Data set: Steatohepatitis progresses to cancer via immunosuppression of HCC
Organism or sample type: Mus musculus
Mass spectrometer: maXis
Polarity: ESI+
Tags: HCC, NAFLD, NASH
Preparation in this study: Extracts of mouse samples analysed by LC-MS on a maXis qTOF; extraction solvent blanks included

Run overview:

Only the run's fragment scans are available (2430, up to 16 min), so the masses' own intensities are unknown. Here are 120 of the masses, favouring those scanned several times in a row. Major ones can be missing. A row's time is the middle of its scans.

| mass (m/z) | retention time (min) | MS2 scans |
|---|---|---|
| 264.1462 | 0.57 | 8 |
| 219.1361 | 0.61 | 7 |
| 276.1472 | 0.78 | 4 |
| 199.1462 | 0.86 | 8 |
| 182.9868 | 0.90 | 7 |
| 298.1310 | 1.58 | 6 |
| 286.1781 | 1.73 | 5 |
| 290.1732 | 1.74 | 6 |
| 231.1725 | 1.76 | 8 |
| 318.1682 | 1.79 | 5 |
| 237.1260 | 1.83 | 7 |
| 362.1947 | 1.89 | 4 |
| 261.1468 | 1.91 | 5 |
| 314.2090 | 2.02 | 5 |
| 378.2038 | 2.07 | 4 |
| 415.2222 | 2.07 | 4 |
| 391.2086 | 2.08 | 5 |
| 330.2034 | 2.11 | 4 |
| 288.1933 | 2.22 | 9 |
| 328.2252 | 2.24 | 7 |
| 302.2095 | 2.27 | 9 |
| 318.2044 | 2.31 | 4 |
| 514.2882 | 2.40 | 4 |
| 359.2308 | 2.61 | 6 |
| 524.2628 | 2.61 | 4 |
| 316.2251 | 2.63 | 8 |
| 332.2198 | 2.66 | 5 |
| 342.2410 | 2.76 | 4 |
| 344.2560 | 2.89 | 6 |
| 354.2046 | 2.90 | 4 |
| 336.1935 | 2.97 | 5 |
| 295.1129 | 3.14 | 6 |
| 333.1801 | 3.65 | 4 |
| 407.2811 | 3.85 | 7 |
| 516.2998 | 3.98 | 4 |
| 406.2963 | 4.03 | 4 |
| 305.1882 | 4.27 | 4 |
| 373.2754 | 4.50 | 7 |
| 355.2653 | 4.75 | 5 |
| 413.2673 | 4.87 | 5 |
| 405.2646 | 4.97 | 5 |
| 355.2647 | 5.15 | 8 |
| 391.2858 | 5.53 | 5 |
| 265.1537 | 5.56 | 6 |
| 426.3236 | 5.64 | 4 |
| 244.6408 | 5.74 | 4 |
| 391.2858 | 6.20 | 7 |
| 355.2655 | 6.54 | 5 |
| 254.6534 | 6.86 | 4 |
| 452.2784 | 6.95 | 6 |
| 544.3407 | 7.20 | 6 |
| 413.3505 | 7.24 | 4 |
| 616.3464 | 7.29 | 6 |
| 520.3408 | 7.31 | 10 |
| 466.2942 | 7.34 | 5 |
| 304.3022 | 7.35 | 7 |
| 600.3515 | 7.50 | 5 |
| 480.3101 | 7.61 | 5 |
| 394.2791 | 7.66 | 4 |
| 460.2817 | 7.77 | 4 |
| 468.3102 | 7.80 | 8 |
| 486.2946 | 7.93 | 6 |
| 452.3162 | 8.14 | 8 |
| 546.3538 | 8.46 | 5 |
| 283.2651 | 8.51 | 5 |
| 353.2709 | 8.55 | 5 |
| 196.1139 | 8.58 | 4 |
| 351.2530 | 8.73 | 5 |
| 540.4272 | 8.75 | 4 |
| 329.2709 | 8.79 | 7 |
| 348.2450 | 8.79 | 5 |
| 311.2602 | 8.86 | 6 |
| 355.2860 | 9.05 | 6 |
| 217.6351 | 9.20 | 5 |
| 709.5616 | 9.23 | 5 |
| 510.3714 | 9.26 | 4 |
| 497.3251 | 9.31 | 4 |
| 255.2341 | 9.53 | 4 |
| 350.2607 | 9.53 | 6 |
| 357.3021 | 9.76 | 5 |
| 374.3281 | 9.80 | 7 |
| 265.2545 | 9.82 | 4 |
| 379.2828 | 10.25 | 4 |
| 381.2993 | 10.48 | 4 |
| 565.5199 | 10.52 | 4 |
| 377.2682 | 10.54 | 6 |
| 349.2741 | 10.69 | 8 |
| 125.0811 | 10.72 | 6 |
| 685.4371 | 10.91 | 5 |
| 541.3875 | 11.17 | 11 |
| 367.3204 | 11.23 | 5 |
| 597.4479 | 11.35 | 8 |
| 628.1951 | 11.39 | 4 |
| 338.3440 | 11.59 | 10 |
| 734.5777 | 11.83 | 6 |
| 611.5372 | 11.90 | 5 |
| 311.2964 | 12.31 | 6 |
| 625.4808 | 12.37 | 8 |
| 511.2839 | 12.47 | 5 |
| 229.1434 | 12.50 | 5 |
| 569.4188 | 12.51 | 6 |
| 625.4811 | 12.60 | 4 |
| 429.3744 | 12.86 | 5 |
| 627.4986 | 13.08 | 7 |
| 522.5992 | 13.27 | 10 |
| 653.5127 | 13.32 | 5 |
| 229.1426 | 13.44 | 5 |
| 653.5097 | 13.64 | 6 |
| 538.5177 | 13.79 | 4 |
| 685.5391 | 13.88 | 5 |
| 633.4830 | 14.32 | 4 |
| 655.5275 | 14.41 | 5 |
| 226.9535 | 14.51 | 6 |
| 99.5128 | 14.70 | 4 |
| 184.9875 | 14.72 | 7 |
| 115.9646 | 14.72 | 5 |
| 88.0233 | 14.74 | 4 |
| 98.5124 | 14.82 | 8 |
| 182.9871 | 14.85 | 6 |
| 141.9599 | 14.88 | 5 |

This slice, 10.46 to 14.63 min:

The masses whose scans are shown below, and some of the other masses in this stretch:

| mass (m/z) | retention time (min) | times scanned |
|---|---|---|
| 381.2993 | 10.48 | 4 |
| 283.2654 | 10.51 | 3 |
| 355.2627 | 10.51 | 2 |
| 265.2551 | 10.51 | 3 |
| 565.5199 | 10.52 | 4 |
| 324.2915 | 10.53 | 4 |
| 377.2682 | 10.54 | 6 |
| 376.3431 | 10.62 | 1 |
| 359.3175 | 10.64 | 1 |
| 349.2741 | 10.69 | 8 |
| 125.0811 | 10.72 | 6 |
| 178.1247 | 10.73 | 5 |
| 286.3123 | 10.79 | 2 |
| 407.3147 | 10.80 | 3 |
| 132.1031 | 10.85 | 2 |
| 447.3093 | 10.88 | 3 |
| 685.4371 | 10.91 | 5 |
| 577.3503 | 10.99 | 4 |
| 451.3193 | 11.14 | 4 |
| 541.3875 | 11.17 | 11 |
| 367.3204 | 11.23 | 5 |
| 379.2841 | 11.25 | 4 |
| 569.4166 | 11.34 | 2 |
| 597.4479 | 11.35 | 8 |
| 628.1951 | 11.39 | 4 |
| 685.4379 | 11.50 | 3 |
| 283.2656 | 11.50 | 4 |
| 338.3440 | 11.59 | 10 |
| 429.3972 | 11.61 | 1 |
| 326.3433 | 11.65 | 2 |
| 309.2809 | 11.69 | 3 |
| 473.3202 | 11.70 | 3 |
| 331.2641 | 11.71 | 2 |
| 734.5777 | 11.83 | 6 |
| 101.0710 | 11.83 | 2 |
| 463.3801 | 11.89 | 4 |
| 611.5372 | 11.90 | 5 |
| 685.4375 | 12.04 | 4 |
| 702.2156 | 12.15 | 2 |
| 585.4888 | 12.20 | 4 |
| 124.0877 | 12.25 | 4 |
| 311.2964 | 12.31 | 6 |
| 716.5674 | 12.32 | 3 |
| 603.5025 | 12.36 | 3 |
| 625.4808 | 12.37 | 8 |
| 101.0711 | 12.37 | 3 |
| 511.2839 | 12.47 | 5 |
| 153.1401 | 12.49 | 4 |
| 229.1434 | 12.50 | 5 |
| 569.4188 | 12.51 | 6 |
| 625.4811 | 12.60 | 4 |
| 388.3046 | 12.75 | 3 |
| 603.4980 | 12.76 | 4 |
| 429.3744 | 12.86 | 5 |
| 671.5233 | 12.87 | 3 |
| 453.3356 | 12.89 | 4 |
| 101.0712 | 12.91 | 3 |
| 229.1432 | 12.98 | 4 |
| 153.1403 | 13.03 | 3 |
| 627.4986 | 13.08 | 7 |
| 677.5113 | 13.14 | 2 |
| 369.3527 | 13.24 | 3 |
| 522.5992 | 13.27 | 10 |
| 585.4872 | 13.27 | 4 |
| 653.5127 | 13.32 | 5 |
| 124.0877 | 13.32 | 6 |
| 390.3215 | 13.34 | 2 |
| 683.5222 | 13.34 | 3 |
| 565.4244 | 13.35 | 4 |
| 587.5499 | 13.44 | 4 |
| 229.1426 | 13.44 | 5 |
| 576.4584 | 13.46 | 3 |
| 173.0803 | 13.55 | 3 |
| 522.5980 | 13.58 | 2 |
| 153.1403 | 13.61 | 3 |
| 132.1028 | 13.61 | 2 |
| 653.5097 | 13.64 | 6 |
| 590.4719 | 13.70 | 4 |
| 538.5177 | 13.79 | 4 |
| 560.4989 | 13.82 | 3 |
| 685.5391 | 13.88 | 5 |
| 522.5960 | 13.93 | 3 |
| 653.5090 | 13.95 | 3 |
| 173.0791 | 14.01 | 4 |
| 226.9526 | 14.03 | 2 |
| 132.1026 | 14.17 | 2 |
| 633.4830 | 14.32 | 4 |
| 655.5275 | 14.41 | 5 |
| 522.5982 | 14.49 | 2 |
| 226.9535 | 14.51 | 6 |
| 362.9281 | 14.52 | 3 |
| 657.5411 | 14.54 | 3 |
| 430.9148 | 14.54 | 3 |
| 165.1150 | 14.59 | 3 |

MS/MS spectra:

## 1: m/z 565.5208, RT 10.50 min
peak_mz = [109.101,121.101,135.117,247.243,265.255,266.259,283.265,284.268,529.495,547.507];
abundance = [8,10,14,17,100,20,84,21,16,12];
Composition C36H69O4+; not identified further. (p = 1.00).
Peak formulas, by exact mass: 109.101 C8H13+; 121.101 C9H13+; 135.117 C10H15+; 247.243 C18H31+; 265.255 C18H33O+; 283.265 C18H35O2+; 529.495 C36H65O2+; 547.507 C36H67O3+

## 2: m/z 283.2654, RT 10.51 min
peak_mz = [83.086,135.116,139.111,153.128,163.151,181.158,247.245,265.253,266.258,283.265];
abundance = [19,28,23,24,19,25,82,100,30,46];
Composition C18H35O2+; not identified further. (p = 1.00).
Peak formulas, by exact mass: 83.086 C6H11+; 135.116 C10H15+; 139.111 C9H15O+; 153.128 C10H17O+; 181.158 C12H21O+; 247.245 C18H31+; 265.253 C18H33O+; 283.265 precursor

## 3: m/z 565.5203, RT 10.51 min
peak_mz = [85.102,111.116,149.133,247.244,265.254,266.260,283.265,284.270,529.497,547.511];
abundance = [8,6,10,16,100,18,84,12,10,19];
Composition C36H69O4+; not identified further. (p = 1.00).
Peak formulas, by exact mass: 85.102 C6H13+; 111.116 C8H15+; 149.133 C11H17+; 247.244 C18H31+; 265.254 C18H33O+; 283.265 C18H35O2+; 529.497 C36H65O2+; 547.511 C36H67O3+

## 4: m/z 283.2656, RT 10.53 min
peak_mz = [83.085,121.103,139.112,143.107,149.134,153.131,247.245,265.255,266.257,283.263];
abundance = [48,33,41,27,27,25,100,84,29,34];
Composition C18H35O2+; not identified further. (p = 1.00).
Peak formulas, by exact mass: 83.085 C6H11+; 121.103 C9H13+; 139.112 C9H15O+; 143.107 C8H15O2+; 149.134 C11H17+; 247.245 C18H31+; 265.255 C18H33O+; 283.263 precursor

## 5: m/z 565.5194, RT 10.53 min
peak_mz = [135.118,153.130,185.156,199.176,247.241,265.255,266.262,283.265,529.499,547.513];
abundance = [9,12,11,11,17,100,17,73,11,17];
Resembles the [M+H]+ spectrum of DG 36:2 (m/z 621.5453); the precursor differs by -C3H4O. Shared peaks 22, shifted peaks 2. So [M+H]+ of C36H68O4. The formula is firmer than the structure.
Peak formulas, by exact mass: 135.118 C10H15+; 247.241 C18H31+; 265.255 C18H33O+; 283.265 C18H35O2+; 529.499 C36H65O2+; 547.513 C36H67O3+

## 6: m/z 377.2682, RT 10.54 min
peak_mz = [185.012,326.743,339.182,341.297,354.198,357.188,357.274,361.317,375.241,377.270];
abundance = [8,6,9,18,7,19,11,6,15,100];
Best ion formula, uncertain: C21H38NaO4+. This ion alone may not settle the call.

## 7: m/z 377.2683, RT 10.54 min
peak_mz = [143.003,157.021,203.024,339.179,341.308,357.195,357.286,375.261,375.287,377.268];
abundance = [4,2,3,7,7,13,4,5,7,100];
Best ion formula, uncertain: C21H38NaO4+. This ion alone may not settle the call.

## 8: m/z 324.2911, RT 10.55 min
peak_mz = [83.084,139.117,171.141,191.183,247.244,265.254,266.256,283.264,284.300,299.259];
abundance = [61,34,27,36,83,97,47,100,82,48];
Composition C20H38NO2+; not identified further. (p = 0.90).
Peak formulas, by exact mass: 83.084 C6H11+; 247.244 C18H31+; 265.254 C18H33O+; 283.264 C18H35O2+

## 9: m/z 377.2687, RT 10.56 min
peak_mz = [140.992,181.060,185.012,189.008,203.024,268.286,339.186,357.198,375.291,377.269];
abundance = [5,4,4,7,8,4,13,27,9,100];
Best ion formula, uncertain: C21H38NaO4+. This ion alone may not settle the call.

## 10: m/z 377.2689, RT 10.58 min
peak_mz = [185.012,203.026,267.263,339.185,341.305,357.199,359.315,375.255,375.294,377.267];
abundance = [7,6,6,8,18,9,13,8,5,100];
Best ion formula, uncertain: C21H38NaO4+. This ion alone may not settle the call.

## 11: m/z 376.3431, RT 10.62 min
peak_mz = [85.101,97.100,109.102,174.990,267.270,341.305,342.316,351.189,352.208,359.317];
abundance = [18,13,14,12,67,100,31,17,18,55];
Tentatively the lipid MG 18:0 (C21H42O4, [M+NH4]+). (p = 0.58).
Peak formulas, by exact mass: 85.101 C6H13+; 97.100 C7H13+; 109.102 C8H13+; 267.270 C18H35O+; 341.305 C21H41O3+; 359.317 C21H43O4+

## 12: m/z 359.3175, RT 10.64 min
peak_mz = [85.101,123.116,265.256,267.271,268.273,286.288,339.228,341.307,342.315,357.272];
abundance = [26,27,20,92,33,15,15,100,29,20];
Comes out with scan 11, and the two masses fit one molecule, C21H42O4, as [M+NH4]+ there and [M+H]+ here. The ion is then C21H43O4+.
Peak formulas, by exact mass: 85.101 C6H13+; 123.116 C9H15+; 265.256 C18H33O+; 267.271 C18H35O+; 341.307 C21H41O3+

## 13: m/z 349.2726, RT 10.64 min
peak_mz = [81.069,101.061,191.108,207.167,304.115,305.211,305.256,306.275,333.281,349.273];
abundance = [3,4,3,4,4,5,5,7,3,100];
Best ion formula, uncertain: C22H37O3+. A better scan would help confirm this.

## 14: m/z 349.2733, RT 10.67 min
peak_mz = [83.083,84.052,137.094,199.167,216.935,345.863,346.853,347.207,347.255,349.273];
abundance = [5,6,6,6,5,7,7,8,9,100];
Best ion formula, uncertain: C22H37O3+. A better scan would help confirm this.

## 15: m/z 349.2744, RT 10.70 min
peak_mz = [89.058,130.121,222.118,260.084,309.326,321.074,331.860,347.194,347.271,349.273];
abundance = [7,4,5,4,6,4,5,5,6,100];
Best ion formula, uncertain: C22H37O3+. A better scan would help confirm this.

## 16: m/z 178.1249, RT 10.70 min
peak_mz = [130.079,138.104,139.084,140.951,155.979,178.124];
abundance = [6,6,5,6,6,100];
Best ion formula, uncertain: C11H16NO+. A better scan would help confirm this.

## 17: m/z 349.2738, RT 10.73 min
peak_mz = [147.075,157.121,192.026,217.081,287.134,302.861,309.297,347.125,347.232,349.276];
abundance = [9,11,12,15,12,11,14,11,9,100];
Best ion formula, uncertain: C22H37O3+. A better scan would help confirm this.

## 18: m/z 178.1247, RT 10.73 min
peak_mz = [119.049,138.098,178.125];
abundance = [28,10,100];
Composition C11H16NO+; not identified further. A better scan would help confirm this. (p = 0.97).
Peak formulas, by exact mass: 119.049 C8H7O+; 178.125 precursor

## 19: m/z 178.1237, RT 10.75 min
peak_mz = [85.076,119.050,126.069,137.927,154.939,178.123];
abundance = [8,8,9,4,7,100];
Composition C11H16NO+; not identified further. A better scan would help confirm this.

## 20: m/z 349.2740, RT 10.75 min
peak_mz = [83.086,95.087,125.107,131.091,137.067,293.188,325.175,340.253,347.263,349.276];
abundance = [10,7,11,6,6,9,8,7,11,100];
Best ion formula, uncertain: C22H37O3+. A better scan would help confirm this.

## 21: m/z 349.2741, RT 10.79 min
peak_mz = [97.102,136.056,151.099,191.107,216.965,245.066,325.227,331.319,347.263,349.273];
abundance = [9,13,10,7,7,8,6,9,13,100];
Best ion formula, uncertain: C22H37O3+. A better scan would help confirm this.

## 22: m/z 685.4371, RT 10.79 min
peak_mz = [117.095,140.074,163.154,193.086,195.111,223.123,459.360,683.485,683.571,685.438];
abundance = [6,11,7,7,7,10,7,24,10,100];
Composition C42H63NaO4P+; not identified further. This ion alone may not settle the call.

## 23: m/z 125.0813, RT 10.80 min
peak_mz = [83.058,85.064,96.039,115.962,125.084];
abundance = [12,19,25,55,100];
Best ion formula, uncertain: C5H9N4+. A better scan would help confirm this.

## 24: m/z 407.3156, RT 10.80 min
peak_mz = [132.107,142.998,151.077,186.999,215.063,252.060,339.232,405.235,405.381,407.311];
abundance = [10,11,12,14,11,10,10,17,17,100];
Best ion formula, uncertain: C23H44NaO4+. This ion alone may not settle the call.

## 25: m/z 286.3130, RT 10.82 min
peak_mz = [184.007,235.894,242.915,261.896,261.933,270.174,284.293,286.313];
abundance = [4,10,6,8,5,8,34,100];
Best ion formula, uncertain: C18H40NO+. A better scan would help confirm this.

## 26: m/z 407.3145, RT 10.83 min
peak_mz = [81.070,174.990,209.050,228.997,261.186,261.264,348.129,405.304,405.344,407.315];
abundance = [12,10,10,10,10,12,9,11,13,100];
Best ion formula, uncertain: C23H44NaO4+. This ion alone may not settle the call.

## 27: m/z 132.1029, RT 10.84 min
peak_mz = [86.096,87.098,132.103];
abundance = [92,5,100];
C6H14NO2+; most likely C6H13NO2 as [M+H]+. No structure assigned. A better scan would help confirm this. (p = 0.89).
Structure candidates for C6H13NO2 [M+H]+, most likely first: 0.27 Leucine, CC(C)CC(N)C(=O)O; 0.73 something else
Peak formulas, by exact mass: 86.096 C5H12N+; 132.103 precursor

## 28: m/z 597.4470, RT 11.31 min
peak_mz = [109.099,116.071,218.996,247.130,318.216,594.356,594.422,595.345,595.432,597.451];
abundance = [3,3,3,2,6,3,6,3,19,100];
Best ion formula, uncertain: C36H62NaO5+. This ion alone may not settle the call.

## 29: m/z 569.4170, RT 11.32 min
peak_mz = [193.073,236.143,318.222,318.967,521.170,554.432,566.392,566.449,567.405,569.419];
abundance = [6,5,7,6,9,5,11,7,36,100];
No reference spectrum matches. No formula scored well.

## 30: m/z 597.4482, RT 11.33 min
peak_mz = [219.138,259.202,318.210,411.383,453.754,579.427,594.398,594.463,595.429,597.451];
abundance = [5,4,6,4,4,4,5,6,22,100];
Best ion formula, uncertain: C36H62NaO5+. This ion alone may not settle the call.

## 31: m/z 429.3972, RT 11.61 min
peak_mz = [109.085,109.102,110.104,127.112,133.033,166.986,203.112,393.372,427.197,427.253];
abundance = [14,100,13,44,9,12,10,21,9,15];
Best ion formula, uncertain: C26H53O4+. (p = 0.55).
Peak formulas, by exact mass: 109.102 C8H13+; 127.112 C8H15O+; 393.372 C26H49O2+

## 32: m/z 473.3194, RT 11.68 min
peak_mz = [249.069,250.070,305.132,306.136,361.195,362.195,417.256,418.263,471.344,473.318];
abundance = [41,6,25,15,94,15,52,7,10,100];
C29H46O3P+; most likely C29H45O3P as [M+H]+. No structure assigned. (p = 0.90). Likely class: Benzene and substituted derivatives.
Structure candidates for C29H45O3P [M+H]+, most likely first: 0.25 CC(C)(C)c1ccc(OP(C)(=O)Oc2ccc(C(C)(C)C)cc2C(C)(C)C)c(C(C)(C)C)c1; 0.14 bis(2,4-ditert-butylphenyl) methyl phosphite, COP(Oc1ccc(C(C)(C)C)cc1C(C)(C)C)Oc1ccc(C(C)(C)C)cc1C(C)(C)C; 0.11 Cc1cc(C(C)(C)C)c(OP(O)Oc2ccc(C(C)(C)C)cc2C(C)(C)C)c(C(C)(C)C)c1; 0.50 something else
Peak formulas, by exact mass: 305.132 C17H22O3P+; 361.195 C21H30O3P+; 417.256 C25H38O3P+; 473.318 precursor

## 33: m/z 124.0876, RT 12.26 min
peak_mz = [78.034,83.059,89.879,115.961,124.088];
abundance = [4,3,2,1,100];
Composition C6H10N3+; not identified further. (p = 0.99).
Peak formulas, by exact mass: 78.034 C5H4N+; 83.059 C4H7N2+; 124.088 precursor

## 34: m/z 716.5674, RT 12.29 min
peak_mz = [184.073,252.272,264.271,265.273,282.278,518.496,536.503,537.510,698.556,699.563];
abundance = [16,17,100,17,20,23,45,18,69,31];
C40H78NO9+; most likely C40H77NO9 as [M+H]+. No structure assigned. (p = 0.96).
Peak formulas, by exact mass: 252.272 C17H34N+; 264.271 C18H34N+; 282.278 C18H36NO+; 518.496 C34H64NO2+; 536.503 C34H66NO3+; 537.510 C38H65O+; 698.556 C40H76NO8+

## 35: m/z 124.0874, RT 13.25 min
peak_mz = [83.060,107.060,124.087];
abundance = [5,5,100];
Composition C6H10N3+; not identified further. (p = 1.00).
Peak formulas, by exact mass: 83.060 C4H7N2+; 107.060 C6H7N2+; 124.087 precursor

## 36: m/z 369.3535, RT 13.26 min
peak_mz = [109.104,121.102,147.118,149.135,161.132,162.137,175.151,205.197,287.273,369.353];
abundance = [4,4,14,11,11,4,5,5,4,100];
Composition C27H45+; not identified further. (p = 0.97).
Structure candidates, most likely first: 0.07 Cholesterol, CC(C)CCCC(C)C1CCC2C3CC=C4CC(O)CCC4(C)C3CCC12C as [M+H-H2O]+; 0.03 9,10-seco-5,7,10(19)-cholestatriene, C=C1CCCCC1=CC=C1CCCC2(C)C1CCC2C(C)CCCC(C)C as [M+H]+; 0.03 CC(C)=CCCC(C)C1CCC2C3CC=C4CCCCC4(C)C3CCC12C as [M+H]+; 0.87 something else
Peak formulas, by exact mass: 121.102 C9H13+; 147.118 C11H15+; 161.132 C12H17+; 205.197 C15H25+; 287.273 C21H35+; 369.353 precursor

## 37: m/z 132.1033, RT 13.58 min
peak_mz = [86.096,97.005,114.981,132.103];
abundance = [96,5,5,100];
C6H14NO2+; most likely C6H13NO2 as [M+H]+. No structure assigned. (p = 0.93).
Structure candidates for C6H13NO2 [M+H]+, most likely first: 0.34 Leucine, CC(C)CC(N)C(=O)O; 0.03 Isoleucine, CCC(C)C(N)C(=O)O; 0.63 something else
Peak formulas, by exact mass: 86.096 C5H12N+; 132.103 precursor

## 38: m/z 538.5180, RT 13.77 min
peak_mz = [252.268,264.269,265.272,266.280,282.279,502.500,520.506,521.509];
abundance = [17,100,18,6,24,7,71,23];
Cer 18:1;O2/16:0, C34H67NO3, [M+H]+ (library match).
Peak formulas, by exact mass: 252.268 C17H34N+; 264.269 C18H34N+; 282.279 C18H36NO+; 502.500 C34H64NO+; 520.506 C34H66NO2+

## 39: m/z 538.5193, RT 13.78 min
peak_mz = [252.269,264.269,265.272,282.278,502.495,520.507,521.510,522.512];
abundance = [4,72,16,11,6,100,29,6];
[M+H]+ of Cer 18:1;O2/16:0, C34H67NO3 (rule-based lipid annotation).
Peak formulas, by exact mass: 252.269 C17H34N+; 264.269 C18H34N+; 282.278 C18H36NO+; 502.495 C34H64NO+; 520.507 C34H66NO2+

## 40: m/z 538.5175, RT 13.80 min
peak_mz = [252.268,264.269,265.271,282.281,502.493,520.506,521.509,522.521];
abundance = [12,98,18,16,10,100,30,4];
Lipid Cer 18:1;O2/16:0 (C34H67NO3, [M+H]+), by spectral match. Double-bond positions are not determined.
Peak formulas, by exact mass: 252.268 C17H34N+; 264.269 C18H34N+; 282.281 C18H36NO+; 520.506 C34H66NO2+

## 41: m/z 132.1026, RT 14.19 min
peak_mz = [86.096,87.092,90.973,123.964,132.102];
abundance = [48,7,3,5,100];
C6H14NO2+; most likely C6H13NO2 as [M+H]+. No structure assigned. (p = 0.94).
Structure candidates for C6H13NO2 [M+H]+, most likely first: 0.27 Isoleucine, CCC(C)C(N)C(=O)O; 0.05 Leucine, CC(C)CC(N)C(=O)O; 0.68 something else
Peak formulas, by exact mass: 86.096 C5H12N+; 132.102 precursor

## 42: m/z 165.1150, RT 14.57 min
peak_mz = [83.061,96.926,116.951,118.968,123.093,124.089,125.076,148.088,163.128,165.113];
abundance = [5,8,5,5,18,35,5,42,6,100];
Composition C8H13N4+; not identified further. (p = 1.00).
Peak formulas, by exact mass: 83.061 C4H7N2+; 123.093 C7H11N2+; 124.089 C6H10N3+; 148.088 C8H10N3+; 165.113 precursor

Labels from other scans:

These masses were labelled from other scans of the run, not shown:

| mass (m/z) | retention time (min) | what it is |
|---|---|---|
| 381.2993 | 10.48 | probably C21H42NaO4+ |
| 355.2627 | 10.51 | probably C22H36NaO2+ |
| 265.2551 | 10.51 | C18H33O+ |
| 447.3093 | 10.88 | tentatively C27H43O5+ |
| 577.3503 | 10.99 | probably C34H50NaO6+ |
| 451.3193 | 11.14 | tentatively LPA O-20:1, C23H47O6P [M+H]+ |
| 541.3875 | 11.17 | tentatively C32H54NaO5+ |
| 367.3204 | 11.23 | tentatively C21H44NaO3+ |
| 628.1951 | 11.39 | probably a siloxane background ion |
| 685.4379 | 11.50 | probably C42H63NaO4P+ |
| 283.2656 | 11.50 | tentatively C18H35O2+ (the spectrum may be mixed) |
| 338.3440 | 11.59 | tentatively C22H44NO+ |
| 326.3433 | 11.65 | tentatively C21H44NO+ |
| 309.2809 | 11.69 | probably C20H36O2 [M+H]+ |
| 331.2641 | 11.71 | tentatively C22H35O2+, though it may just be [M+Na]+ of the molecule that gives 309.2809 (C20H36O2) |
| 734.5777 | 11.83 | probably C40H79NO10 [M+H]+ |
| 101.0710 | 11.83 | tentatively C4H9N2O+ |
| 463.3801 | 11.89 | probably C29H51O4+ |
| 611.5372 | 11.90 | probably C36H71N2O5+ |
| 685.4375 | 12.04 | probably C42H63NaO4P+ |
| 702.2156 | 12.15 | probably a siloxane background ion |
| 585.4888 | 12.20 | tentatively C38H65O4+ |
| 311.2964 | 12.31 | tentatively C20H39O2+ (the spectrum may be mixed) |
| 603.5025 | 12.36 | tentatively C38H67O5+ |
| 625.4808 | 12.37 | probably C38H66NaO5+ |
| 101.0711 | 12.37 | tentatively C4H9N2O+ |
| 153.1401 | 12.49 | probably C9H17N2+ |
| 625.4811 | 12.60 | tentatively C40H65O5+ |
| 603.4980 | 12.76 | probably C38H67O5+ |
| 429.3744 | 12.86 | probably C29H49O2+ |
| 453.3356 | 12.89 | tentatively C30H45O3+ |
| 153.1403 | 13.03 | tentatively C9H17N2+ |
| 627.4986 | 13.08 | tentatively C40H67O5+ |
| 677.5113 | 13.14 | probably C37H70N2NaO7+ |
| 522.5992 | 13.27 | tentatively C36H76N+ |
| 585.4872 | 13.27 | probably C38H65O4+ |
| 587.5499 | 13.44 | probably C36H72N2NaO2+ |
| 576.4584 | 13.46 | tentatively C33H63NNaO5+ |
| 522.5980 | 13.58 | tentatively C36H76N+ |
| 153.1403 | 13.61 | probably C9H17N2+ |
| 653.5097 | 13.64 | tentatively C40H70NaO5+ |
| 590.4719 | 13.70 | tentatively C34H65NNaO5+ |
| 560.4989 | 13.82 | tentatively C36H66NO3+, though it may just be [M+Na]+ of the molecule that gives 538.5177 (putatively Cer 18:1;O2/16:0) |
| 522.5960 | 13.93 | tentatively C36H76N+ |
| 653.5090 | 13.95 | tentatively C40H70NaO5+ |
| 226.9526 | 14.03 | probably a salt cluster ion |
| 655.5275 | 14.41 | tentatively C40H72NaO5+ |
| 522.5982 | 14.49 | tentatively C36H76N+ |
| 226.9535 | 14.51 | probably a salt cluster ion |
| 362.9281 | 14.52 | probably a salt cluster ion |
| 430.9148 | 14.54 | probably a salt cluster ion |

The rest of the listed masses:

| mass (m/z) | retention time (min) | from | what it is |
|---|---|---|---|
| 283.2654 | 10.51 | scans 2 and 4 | C18H35O2+ |
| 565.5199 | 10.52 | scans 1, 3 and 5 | probably C36H68O4 [M+H]+ |
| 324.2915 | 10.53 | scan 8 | C20H38NO2+ |
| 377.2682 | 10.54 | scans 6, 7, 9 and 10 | tentatively C21H38NaO4+ |
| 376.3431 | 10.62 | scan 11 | tentatively MG 18:0, C21H42O4 [M+NH4]+ |
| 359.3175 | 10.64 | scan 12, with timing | probably [M+H]+ of the molecule that gives 376.3431 (tentatively MG 18:0) |
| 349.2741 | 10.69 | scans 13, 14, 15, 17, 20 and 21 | tentatively C22H37O3+ |
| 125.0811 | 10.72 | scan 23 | tentatively C5H9N4+ |
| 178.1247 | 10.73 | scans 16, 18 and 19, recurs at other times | tentatively C11H16NO+ (perhaps background, or a peak's tail) |
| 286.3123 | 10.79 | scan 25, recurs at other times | tentatively C18H40NO+ (perhaps background, or a peak's tail) |
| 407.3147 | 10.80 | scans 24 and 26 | tentatively C23H44NaO4+ |
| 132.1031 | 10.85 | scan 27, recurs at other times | probably C6H13NO2 [M+H]+ (perhaps background, or a peak's tail) |
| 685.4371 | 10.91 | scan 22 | probably C42H63NaO4P+ |
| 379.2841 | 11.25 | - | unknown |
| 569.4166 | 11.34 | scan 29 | unknown |
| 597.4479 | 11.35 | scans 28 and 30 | tentatively C36H62NaO5+ |
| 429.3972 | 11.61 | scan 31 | tentatively C26H53O4+ |
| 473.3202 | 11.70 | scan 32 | probably C29H45O3P [M+H]+ |
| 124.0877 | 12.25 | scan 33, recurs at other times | C6H10N3+ (perhaps background, or a peak's tail) |
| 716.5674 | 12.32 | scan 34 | probably C40H77NO9 [M+H]+ |
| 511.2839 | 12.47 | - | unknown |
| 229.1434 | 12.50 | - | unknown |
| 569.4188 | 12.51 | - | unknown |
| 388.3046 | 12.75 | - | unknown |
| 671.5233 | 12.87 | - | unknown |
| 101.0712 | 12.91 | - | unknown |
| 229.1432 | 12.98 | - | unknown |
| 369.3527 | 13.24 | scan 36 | C27H45+ |
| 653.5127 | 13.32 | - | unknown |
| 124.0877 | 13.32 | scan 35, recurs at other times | C6H10N3+ (perhaps background, or a peak's tail) |
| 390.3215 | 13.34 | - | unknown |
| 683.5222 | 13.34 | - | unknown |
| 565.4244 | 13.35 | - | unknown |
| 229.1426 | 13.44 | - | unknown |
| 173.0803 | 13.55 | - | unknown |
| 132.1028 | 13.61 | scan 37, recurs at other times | probably C6H13NO2 [M+H]+ (perhaps background, or a peak's tail) |
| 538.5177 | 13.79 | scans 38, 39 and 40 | putatively Cer 18:1;O2/16:0, C34H67NO3 [M+H]+ |
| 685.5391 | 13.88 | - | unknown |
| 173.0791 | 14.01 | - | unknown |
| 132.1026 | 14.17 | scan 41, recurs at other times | probably C6H13NO2 [M+H]+ (perhaps background, or a peak's tail) |
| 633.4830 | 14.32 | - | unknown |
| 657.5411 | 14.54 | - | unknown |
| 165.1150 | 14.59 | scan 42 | C8H13N4+ |

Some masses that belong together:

- At 10.62 min, 2 masses probably come from one molecule, tentatively MG 18:0 (C21H42O4): 376.3431 [M+NH4]+ and 359.3175 [M+H]+.